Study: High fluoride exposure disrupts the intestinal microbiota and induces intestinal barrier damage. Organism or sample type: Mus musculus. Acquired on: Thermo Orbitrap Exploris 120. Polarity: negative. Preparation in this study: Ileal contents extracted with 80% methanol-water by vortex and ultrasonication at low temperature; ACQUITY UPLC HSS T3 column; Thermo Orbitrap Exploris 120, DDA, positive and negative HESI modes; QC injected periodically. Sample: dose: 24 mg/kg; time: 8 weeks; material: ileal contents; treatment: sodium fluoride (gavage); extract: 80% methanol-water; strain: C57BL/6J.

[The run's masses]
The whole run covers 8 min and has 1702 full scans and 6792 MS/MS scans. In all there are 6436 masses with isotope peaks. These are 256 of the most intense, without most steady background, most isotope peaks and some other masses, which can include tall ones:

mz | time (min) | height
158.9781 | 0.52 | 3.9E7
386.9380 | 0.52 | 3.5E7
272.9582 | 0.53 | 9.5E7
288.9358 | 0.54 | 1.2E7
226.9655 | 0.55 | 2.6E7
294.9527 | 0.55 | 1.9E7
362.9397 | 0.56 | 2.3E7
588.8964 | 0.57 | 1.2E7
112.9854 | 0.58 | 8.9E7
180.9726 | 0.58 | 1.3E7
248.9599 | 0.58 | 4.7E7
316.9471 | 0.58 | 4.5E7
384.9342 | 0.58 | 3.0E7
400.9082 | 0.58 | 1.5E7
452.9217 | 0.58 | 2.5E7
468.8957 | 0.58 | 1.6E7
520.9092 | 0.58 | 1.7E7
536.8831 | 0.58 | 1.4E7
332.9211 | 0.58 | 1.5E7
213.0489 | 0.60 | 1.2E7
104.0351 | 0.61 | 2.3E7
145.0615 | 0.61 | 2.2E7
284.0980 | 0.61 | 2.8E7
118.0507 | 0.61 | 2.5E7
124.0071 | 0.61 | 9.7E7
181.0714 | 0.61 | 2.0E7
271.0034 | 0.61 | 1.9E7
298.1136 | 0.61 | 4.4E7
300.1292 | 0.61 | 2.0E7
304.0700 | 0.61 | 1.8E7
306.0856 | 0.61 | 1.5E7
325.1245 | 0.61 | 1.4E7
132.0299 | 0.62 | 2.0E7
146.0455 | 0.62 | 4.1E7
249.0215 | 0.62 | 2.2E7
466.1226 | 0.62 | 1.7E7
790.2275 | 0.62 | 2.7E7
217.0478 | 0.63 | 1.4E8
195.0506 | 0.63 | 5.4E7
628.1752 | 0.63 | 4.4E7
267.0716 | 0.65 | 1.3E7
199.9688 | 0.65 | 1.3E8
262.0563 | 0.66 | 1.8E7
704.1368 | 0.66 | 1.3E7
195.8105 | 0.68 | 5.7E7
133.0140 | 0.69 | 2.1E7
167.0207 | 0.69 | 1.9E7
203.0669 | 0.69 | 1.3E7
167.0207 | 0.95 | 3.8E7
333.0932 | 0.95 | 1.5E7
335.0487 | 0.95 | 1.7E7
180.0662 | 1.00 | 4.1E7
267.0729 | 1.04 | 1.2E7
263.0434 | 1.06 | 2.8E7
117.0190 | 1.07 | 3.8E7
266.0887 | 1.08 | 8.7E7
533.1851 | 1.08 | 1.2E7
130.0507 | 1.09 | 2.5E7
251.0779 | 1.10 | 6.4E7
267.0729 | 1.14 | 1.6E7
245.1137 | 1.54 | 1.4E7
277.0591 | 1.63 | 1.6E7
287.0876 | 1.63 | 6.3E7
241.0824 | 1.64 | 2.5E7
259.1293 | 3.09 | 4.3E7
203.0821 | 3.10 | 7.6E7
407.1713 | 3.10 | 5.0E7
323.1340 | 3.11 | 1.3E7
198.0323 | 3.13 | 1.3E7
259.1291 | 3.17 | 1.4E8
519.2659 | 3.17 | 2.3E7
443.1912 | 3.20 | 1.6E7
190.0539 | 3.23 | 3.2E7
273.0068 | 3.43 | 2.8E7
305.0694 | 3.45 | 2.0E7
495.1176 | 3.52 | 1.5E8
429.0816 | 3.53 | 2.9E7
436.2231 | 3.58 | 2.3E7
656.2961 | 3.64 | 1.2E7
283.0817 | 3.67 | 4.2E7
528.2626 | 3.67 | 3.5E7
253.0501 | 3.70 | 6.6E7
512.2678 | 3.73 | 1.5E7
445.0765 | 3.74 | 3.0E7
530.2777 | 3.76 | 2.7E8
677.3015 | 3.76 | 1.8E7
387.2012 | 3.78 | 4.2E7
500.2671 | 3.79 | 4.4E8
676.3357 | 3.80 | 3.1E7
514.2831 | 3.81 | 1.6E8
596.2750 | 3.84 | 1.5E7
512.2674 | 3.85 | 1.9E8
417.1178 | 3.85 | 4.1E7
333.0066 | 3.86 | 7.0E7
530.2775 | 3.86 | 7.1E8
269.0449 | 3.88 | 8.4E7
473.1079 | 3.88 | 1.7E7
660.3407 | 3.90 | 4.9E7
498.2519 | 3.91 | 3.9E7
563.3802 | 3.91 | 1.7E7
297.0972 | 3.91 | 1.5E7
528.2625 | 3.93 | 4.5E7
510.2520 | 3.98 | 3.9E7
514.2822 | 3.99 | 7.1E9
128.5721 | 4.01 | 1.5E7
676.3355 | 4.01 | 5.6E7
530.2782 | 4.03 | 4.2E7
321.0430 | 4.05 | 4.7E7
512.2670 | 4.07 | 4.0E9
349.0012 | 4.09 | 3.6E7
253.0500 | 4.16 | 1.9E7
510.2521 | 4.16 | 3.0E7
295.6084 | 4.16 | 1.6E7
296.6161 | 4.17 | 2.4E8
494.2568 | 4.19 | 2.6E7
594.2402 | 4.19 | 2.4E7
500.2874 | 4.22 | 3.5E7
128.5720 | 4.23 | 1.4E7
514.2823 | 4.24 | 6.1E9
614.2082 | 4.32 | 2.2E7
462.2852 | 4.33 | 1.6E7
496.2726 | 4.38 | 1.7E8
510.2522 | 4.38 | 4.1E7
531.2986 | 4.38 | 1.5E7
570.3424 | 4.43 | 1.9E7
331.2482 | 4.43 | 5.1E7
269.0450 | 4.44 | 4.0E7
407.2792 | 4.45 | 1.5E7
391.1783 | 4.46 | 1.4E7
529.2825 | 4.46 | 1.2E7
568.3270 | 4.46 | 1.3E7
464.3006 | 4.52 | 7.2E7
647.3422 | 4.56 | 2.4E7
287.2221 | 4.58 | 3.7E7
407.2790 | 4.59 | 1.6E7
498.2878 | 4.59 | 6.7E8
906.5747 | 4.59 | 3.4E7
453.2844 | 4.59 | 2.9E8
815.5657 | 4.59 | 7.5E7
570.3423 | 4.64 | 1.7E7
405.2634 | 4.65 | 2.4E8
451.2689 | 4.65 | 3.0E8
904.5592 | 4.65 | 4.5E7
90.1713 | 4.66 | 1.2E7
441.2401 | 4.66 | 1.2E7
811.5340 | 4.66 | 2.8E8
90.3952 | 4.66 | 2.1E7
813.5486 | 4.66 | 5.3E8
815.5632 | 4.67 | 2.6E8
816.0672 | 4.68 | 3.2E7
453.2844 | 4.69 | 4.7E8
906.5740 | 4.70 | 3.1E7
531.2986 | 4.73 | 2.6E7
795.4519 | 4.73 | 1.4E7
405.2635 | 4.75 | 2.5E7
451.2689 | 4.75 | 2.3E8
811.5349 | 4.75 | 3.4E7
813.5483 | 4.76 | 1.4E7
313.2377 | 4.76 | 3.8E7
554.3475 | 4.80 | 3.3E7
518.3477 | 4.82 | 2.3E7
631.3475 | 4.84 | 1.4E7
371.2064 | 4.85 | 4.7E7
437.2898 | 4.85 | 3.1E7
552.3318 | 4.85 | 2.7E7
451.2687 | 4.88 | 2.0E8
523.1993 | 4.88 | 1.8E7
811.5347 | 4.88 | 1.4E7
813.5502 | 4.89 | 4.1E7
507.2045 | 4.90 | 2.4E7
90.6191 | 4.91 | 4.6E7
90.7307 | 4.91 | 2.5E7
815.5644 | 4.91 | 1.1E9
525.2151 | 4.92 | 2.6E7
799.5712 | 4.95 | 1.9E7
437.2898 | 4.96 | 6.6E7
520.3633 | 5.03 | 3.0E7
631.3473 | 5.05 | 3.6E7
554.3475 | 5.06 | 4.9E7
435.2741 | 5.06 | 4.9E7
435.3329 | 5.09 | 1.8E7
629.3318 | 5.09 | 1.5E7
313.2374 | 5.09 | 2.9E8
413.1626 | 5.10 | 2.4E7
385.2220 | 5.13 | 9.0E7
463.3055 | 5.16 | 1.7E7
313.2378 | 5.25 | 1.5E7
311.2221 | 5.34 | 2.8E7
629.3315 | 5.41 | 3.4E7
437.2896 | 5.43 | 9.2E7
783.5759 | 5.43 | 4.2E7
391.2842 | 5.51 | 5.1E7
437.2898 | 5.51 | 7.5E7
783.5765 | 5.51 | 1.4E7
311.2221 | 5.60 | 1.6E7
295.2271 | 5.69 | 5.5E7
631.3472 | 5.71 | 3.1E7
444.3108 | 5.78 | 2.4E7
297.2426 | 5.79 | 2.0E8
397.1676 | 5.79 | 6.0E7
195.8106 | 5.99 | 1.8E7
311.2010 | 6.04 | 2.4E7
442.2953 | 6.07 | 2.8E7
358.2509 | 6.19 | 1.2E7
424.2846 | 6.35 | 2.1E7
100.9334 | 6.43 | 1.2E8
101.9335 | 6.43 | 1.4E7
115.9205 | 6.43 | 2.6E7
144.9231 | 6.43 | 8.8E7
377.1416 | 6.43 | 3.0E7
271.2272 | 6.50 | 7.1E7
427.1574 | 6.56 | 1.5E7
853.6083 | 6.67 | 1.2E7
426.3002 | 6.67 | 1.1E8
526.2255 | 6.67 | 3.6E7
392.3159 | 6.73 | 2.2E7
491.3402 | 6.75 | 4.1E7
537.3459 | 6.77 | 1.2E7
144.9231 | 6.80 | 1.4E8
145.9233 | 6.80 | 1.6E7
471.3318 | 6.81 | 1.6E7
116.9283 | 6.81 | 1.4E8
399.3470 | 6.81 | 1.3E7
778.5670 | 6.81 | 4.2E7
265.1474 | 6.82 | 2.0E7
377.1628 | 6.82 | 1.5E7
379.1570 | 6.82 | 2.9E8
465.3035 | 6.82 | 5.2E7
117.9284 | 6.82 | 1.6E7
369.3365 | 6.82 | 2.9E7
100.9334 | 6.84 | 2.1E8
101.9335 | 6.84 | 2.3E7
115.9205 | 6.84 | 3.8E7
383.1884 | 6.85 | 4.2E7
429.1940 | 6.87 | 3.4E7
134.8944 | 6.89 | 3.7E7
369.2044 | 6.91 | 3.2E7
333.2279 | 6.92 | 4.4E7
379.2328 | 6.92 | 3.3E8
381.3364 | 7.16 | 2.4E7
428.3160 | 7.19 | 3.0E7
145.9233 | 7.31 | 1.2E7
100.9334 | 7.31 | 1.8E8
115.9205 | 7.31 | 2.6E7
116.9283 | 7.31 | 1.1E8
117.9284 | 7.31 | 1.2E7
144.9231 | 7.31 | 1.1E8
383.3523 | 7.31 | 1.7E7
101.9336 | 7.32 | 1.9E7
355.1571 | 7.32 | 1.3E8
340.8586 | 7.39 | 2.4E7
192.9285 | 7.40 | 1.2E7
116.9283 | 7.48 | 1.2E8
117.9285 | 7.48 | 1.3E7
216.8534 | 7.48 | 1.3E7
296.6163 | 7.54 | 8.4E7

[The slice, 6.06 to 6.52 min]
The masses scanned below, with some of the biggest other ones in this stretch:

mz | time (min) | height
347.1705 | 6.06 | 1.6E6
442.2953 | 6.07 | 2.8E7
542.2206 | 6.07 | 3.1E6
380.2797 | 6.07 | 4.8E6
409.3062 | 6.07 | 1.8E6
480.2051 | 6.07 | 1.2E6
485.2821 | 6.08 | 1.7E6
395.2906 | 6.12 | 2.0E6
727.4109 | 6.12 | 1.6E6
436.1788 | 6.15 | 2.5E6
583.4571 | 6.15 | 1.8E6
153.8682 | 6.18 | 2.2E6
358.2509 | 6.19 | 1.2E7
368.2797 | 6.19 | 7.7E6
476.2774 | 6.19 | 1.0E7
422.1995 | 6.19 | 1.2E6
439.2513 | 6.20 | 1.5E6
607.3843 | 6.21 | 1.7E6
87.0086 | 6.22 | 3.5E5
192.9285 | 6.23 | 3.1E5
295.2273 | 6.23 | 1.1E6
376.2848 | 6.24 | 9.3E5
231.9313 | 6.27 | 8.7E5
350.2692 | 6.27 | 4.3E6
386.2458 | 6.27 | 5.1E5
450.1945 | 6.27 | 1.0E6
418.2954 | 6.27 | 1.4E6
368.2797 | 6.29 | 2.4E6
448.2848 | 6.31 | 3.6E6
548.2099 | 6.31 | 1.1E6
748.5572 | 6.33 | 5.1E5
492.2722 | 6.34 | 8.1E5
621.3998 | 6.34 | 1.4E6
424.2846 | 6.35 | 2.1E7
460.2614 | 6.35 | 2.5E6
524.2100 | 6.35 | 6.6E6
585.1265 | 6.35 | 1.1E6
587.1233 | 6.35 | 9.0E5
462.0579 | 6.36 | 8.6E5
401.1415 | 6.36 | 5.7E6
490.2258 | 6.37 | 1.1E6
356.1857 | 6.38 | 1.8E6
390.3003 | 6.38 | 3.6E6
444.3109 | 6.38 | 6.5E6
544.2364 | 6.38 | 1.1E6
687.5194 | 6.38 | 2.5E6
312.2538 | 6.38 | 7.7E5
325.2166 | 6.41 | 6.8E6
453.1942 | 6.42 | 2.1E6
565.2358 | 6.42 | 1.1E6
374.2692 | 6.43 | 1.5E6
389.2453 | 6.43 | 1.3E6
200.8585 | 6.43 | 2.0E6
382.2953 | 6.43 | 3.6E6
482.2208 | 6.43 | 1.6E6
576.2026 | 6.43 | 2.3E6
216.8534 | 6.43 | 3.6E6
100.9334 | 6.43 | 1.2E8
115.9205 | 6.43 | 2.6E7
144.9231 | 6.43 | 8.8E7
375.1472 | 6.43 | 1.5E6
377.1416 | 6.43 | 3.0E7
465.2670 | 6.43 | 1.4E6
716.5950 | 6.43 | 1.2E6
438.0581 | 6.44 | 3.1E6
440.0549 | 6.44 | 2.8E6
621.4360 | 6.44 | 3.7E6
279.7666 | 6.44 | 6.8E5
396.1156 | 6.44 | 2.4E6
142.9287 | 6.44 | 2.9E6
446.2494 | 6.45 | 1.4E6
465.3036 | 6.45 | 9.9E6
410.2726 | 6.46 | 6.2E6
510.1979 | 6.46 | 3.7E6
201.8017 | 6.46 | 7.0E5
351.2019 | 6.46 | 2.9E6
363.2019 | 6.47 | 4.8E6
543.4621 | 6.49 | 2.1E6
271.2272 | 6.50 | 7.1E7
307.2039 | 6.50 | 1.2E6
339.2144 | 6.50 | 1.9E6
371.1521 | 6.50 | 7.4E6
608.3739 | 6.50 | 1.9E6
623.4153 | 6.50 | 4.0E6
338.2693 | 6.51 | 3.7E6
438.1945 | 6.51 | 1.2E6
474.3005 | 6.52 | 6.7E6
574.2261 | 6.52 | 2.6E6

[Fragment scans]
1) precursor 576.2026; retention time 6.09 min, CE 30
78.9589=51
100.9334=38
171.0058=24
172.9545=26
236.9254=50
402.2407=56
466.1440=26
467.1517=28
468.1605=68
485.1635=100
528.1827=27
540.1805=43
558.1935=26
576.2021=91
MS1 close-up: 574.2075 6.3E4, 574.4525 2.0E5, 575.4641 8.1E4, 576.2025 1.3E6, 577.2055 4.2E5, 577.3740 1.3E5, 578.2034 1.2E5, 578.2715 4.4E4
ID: Candidate ion formulas, none certain: C25H39NO10PS-, score 0.08. Precursor loses 2 H2O to 540.1805.

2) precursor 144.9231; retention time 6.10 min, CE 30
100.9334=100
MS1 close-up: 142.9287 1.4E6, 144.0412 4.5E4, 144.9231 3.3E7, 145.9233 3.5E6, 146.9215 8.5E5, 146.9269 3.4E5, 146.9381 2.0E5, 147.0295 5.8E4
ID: Likely inorganic or metal-containing ion. This scan alone may not settle the call.

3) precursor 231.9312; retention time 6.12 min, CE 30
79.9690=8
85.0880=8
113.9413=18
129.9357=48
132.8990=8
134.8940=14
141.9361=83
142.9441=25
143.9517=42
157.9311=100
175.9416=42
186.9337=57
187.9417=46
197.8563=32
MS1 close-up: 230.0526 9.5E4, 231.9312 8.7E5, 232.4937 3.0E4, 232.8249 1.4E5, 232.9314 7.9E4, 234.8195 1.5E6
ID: Likely inorganic or metal-containing ion.

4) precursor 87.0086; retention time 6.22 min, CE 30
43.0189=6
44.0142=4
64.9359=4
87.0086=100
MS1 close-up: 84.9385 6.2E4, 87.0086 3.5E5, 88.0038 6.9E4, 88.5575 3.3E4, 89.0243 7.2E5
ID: Composition C3H3O3-; not identified further.

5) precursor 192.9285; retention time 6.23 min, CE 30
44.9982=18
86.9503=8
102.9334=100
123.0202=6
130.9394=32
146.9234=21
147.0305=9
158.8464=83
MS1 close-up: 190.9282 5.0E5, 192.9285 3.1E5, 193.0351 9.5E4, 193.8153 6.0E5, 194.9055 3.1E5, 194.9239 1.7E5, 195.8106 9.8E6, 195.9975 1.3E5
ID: Likely inorganic or metal-containing ion.

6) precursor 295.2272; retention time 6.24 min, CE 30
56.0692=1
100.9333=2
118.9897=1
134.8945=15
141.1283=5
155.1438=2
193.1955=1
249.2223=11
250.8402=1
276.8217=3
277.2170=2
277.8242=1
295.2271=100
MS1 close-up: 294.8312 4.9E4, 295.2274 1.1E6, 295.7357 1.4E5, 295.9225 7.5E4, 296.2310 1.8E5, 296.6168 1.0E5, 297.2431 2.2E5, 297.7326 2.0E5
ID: Composition C18H31O3-; not identified further.

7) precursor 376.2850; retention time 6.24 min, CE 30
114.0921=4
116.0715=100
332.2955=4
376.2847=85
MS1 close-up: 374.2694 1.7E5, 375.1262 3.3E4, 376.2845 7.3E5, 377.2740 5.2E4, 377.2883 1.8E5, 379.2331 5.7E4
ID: Probably FA 18:3 amide of valine, C23H39NO3, as [M-H]-.
Assigned peaks:
  m/z 116.0715 C5H10NO2-
  m/z 332.2955 C22H38NO- (loss of CO2)
  m/z 376.2847 precursor

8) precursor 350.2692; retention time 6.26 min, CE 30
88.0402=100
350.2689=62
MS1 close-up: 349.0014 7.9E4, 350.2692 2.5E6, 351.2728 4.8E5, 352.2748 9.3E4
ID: Probably FA 18:2 amide of alanine, C21H37NO3, as [M-H]-. This scan alone may not settle the call.
Assigned peaks:
  m/z 88.0402 C3H6NO2-
  m/z 350.2689 precursor

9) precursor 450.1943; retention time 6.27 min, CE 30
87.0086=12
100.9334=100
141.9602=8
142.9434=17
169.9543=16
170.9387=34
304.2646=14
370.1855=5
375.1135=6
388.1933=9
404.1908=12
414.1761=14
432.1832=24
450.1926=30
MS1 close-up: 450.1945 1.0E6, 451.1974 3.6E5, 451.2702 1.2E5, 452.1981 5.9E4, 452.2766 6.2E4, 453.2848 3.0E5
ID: Precursor loses H2O to 432.1832.

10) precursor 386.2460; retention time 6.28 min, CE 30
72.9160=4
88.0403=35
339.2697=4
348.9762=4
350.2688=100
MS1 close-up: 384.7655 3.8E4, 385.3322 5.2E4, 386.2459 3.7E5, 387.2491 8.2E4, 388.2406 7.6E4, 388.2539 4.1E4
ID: Appears at about the same time as scan 8, and together they fit one molecule, C21H37NO3, as [M-H]- there and [M+Cl]- here. A weak lead: FA 18:2 amide of alanine, C21H37NO3, [M+Cl]-. This ion alone may not settle the call.
Assigned peaks:
  m/z 88.0403 C3H6NO2-
  m/z 350.2688 C21H36NO3- (loss of HCl)

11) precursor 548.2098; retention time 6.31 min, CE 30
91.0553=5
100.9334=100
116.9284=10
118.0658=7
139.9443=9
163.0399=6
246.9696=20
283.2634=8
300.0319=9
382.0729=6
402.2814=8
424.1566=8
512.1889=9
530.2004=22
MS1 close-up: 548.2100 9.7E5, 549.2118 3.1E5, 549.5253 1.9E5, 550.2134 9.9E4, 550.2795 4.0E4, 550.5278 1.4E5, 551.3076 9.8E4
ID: Precursor loses H2O to 530.2004.

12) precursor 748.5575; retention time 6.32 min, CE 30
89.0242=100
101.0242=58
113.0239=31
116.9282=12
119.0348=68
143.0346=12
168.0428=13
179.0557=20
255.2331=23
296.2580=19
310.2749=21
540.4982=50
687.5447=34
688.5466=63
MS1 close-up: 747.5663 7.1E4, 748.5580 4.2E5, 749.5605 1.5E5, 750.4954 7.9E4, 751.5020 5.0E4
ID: Candidate ion formulas, none certain: C40H78NO11-, score 0.62. If C40H78NO11-: assigned product ions: 540.4982 C33H66NO4-, 310.2749 C19H36NO2-, 296.2580 C18H34NO2-, 255.2331 C16H31O2-, 179.0557 C6H11O6-, 143.0346 C6H7O4-, 119.0348 C4H7O4-, 113.0239 C5H5O3-, 101.0242 C4H5O3-, 89.0242 C3H5O3-.

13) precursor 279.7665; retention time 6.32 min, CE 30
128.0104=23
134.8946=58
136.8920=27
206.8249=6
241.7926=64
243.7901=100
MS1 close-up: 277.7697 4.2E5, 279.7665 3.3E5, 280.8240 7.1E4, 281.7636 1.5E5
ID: Likely inorganic or metal-containing ion.

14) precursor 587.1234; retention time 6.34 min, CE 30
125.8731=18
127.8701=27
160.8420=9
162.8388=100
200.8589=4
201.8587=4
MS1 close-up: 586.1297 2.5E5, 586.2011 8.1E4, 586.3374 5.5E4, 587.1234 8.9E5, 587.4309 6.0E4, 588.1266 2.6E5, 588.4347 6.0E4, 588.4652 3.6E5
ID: Likely inorganic or metal-containing ion.

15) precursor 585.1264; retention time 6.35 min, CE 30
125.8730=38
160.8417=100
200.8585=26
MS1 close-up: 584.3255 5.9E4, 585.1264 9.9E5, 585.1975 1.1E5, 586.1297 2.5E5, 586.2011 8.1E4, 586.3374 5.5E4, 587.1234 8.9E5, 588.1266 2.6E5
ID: Likely inorganic or metal-containing ion.

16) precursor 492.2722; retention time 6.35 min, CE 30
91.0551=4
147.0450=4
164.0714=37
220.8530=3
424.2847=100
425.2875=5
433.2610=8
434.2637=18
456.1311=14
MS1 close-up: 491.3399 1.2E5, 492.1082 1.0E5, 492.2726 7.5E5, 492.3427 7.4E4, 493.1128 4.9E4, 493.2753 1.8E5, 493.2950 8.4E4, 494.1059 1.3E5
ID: Best ion formula, uncertain: C28H39NNaO5-. This ion alone may not settle the call.
Assigned peaks:
  m/z 91.0551 C7H7-
  m/z 147.0450 C9H7O2-
  m/z 164.0714 C9H10NO2-
  m/z 424.2847 C27H38NO3- (loss of CHNaO2)

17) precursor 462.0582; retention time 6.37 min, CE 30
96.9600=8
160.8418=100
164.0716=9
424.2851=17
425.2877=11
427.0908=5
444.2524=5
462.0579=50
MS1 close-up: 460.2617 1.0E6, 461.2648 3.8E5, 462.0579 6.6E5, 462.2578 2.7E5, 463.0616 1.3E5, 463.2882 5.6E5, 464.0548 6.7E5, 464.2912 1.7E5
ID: Likely inorganic or metal-containing ion. The spectrum may be mixed.

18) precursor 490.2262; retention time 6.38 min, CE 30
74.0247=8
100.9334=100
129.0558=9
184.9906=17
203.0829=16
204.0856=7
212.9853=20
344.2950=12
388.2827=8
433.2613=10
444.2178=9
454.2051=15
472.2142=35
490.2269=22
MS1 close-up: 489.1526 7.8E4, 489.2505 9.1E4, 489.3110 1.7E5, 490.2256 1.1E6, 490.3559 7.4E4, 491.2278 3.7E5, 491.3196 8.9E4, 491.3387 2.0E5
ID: Precursor loses 2 H2O to 454.2051.

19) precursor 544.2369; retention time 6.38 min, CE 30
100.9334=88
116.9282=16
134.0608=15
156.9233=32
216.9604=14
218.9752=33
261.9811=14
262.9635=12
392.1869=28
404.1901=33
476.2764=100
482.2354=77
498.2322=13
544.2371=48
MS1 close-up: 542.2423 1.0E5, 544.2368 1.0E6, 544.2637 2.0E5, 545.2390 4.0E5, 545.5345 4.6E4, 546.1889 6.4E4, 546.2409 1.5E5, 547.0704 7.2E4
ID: Precursor loses CH2O2 to 498.2322.

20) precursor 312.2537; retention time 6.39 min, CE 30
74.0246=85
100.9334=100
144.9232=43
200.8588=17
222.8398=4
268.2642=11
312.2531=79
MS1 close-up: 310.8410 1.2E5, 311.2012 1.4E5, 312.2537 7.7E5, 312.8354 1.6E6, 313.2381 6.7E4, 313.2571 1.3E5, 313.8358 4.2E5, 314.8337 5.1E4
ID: Composition C18H34NO3-; not identified further. The spectrum may be mixed.

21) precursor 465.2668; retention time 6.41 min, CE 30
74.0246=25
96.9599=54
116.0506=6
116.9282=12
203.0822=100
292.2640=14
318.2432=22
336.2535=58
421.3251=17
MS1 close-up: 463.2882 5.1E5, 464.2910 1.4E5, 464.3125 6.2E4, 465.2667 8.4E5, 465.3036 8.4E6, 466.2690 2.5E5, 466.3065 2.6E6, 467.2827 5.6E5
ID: Unassigned. The spectrum may be mixed.

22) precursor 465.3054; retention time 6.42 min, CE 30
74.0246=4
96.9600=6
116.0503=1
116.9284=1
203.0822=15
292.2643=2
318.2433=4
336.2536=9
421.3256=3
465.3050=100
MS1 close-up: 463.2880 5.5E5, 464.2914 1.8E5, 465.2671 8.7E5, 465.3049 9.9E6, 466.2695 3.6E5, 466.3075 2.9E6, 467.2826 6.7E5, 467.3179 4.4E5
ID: Best ion formula, uncertain: C27H45O4S-.

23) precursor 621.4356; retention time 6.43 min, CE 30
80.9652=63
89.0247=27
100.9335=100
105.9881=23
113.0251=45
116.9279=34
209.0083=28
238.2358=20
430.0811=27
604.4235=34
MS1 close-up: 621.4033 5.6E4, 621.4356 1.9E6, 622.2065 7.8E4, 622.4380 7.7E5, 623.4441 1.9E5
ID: Best ion formula, uncertain: C36H61O8-. Some main peaks are unassigned, so the spectrum may be mixed.

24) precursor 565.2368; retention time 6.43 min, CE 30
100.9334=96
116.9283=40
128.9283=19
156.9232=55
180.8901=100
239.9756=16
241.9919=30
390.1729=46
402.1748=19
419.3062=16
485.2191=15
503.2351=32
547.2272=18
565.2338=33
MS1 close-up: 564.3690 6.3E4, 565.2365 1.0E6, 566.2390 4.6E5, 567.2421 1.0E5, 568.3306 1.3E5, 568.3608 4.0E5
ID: Precursor loses H2O to 547.2272.

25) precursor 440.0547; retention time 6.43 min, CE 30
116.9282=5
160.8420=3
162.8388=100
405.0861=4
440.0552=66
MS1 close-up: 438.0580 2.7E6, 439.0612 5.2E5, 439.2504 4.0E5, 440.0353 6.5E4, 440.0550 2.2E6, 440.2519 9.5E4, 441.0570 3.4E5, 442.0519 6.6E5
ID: Likely inorganic or metal-containing ion.

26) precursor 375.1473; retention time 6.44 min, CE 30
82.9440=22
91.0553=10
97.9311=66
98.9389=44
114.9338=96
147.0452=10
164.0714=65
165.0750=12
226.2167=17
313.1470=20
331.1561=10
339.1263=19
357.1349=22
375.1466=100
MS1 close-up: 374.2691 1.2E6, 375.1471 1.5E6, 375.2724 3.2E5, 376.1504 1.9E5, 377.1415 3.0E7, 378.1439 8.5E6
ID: Precursor loses 2 H2O to 339.1263.

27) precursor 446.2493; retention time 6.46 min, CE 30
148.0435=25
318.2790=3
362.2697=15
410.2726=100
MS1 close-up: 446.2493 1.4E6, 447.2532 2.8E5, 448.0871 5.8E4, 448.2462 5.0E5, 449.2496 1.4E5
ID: Best ion formula, uncertain: C23H41ClNO3S-.
Assigned peaks:
  m/z 148.0435 C5H10NO2S-
  m/z 362.2697 C22H36NO3-
  m/z 410.2726 C23H40NO3S- (loss of HCl)

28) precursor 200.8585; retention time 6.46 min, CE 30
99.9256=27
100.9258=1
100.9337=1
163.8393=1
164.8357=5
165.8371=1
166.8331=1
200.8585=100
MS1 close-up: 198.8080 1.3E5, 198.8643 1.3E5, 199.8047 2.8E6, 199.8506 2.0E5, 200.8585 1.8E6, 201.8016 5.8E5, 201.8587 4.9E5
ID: Likely inorganic or metal-containing ion.

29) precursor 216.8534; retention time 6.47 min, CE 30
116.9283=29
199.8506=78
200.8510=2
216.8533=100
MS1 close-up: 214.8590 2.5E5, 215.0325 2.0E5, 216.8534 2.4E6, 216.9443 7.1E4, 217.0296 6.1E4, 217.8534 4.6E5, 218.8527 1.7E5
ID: Likely inorganic or metal-containing ion.

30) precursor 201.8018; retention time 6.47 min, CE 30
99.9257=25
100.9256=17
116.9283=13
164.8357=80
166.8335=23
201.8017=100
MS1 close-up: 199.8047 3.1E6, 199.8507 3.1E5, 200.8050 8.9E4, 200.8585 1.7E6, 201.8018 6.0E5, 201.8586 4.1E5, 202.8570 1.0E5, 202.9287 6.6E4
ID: Likely inorganic or metal-containing ion.

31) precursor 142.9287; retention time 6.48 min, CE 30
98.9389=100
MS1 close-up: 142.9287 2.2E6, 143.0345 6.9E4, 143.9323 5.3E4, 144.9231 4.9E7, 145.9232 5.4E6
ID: Likely inorganic or metal-containing ion. This scan alone may not settle the call.

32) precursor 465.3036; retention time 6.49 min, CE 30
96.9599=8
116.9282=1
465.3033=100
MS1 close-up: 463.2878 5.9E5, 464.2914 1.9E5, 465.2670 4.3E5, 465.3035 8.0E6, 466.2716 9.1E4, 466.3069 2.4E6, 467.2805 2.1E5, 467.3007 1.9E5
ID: Likely cholesterol sulfate, CC(C)CCCC(C)C1CCC2C3CC=C4CC(OS(=O)(=O)O)CCC4(C)C3CCC12C or a close isomer (C27H46O4S, [M-H]-). Likely class: Steroids and steroid derivatives.
Ranked candidates for C27H46O4S [M-H]-:
  cholesterol sulfate, CC(C)CCCC(C)C1CCC2C3CC=C4CC(OS(=O)(=O)O)CCC4(C)C3CCC12C, p=44%
  CC(CCC(C)(C)C)C1CCC2C3CC=C4CC(OS(=O)(=O)O)CCC4(C)C3CCC12C, p=6%
  CC(C)CCCC(C)C1CC2C3CC=C4CC(OS(=O)(=O)O)CCC4(C)C3CCC2(C)C1, p=3%
  not listed, p=47%
Assigned peaks:
  m/z 96.9599 HO4S-
  m/z 465.3033 precursor

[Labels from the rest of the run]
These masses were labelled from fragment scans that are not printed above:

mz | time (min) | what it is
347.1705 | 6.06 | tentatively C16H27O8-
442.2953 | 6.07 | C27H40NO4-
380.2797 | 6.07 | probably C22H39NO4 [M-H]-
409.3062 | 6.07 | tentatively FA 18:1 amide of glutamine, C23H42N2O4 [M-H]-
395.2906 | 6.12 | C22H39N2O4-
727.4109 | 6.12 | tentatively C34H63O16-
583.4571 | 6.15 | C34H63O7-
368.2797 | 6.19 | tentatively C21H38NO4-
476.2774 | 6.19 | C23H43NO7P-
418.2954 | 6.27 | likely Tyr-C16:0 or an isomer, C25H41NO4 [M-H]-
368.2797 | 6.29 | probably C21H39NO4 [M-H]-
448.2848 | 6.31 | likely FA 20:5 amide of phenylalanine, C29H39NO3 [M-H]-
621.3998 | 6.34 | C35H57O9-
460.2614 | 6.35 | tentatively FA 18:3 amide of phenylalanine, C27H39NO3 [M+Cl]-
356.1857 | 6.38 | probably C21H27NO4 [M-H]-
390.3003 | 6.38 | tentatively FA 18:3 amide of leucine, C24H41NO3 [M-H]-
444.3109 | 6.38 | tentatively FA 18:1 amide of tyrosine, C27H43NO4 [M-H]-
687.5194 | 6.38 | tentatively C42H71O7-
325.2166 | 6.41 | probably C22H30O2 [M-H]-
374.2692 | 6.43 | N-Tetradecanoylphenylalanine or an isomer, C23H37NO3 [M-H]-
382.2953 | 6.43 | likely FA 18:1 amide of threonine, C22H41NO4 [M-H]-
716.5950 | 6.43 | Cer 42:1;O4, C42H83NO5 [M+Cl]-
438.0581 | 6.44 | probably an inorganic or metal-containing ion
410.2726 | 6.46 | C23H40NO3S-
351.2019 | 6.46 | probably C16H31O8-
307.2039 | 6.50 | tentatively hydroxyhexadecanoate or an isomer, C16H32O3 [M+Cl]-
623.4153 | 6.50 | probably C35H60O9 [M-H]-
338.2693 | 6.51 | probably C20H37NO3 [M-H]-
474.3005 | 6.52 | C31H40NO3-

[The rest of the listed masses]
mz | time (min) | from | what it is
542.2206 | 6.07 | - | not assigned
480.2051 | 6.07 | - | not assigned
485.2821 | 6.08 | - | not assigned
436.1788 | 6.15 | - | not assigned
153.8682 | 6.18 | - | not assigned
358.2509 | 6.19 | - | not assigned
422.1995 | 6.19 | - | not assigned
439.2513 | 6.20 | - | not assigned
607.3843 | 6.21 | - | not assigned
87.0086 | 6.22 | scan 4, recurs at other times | probably C3H3O3- (perhaps background, or a peak's tail)
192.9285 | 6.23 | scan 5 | probably an inorganic or metal-containing ion
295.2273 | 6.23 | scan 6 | probably C18H31O3-
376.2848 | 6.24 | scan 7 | likely FA 18:3 amide of valine, C23H39NO3 [M-H]-
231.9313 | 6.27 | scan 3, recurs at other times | probably an inorganic or metal-containing ion (perhaps background, or a peak's tail)
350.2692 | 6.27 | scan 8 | likely FA 18:2 amide of alanine, C21H37NO3 [M-H]-
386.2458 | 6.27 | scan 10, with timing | probably [M+Cl]- of the molecule that gives 350.2692 (likely FA 18:2 amide of alanine)
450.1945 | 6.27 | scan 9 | not assigned
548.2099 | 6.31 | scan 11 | not assigned
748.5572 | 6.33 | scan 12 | not assigned
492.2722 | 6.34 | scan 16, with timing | probably [M-H+HCOONa]- of the molecule that gives 460.2614 (tentatively FA 18:3 amide of phenylalanine)
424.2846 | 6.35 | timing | probably [M-H]- of the molecule that gives 460.2614 (tentatively FA 18:3 amide of phenylalanine)
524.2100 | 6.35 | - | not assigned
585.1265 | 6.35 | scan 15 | probably an inorganic or metal-containing ion
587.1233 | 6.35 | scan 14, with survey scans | probably an isotope peak of 585.1265
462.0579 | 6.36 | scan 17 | probably an inorganic or metal-containing ion
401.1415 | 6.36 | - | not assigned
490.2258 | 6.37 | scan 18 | not assigned
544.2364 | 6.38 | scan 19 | not assigned
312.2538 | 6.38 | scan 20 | probably C18H34NO3- (the spectrum may be mixed)
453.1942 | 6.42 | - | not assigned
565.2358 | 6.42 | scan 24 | not assigned
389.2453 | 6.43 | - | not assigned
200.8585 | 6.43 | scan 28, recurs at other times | probably an inorganic or metal-containing ion (perhaps background, or a peak's tail)
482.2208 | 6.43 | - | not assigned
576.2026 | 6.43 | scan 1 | not assigned
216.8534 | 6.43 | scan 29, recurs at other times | probably an inorganic or metal-containing ion (perhaps background, or a peak's tail)
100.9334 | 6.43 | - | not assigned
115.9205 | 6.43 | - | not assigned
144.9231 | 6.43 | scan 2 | probably an inorganic or metal-containing ion
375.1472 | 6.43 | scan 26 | not assigned
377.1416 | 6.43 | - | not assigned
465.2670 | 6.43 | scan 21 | not assigned
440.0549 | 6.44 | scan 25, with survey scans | probably an isotope peak of 438.0581
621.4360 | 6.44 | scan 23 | tentatively C36H61O8- (the spectrum may be mixed)
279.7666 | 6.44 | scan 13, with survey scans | probably an isotope peak of 277.7696
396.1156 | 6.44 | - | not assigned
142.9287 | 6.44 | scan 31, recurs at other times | probably an inorganic or metal-containing ion (perhaps background, or a peak's tail)
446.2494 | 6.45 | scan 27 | tentatively C23H41ClNO3S-
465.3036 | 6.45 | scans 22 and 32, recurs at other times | likely cholesterol sulfate or an isomer, C27H46O4S [M-H]- (perhaps background, or a peak's tail)
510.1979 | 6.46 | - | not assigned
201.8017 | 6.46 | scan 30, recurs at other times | probably an inorganic or metal-containing ion (perhaps background, or a peak's tail)
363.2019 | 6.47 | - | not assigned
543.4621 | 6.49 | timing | probably [2M-H]- of the molecule that gives 307.2039 (tentatively hydroxyhexadecanoate or an isomer)
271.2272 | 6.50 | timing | probably [M-H]- of the molecule that gives 307.2039 (tentatively hydroxyhexadecanoate or an isomer)
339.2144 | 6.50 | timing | probably [M-H+HCOONa]- of the molecule that gives 307.2039 (tentatively hydroxyhexadecanoate or an isomer)
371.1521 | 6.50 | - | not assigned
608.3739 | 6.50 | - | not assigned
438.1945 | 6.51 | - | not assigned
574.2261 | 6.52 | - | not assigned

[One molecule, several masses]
- At 6.27 min, 2 masses probably come from one molecule, likely FA 18:2 amide of alanine (C21H37NO3): 350.2692 [M-H]- and 386.2458 [M+Cl]-.
- At 6.35 min, 3 masses probably come from one molecule, tentatively FA 18:3 amide of phenylalanine (C27H39NO3): 460.2614 [M+Cl]-, 424.2846 [M-H]- and 492.2722 [M-H+HCOONa]-.
- At 6.50 min, 4 masses probably come from one molecule, tentatively hydroxyhexadecanoate or an isomer (C16H32O3): 307.2039 [M+Cl]-, 271.2272 [M-H]-, 339.2144 [M-H+HCOONa]- and 543.4621 [2M-H]-.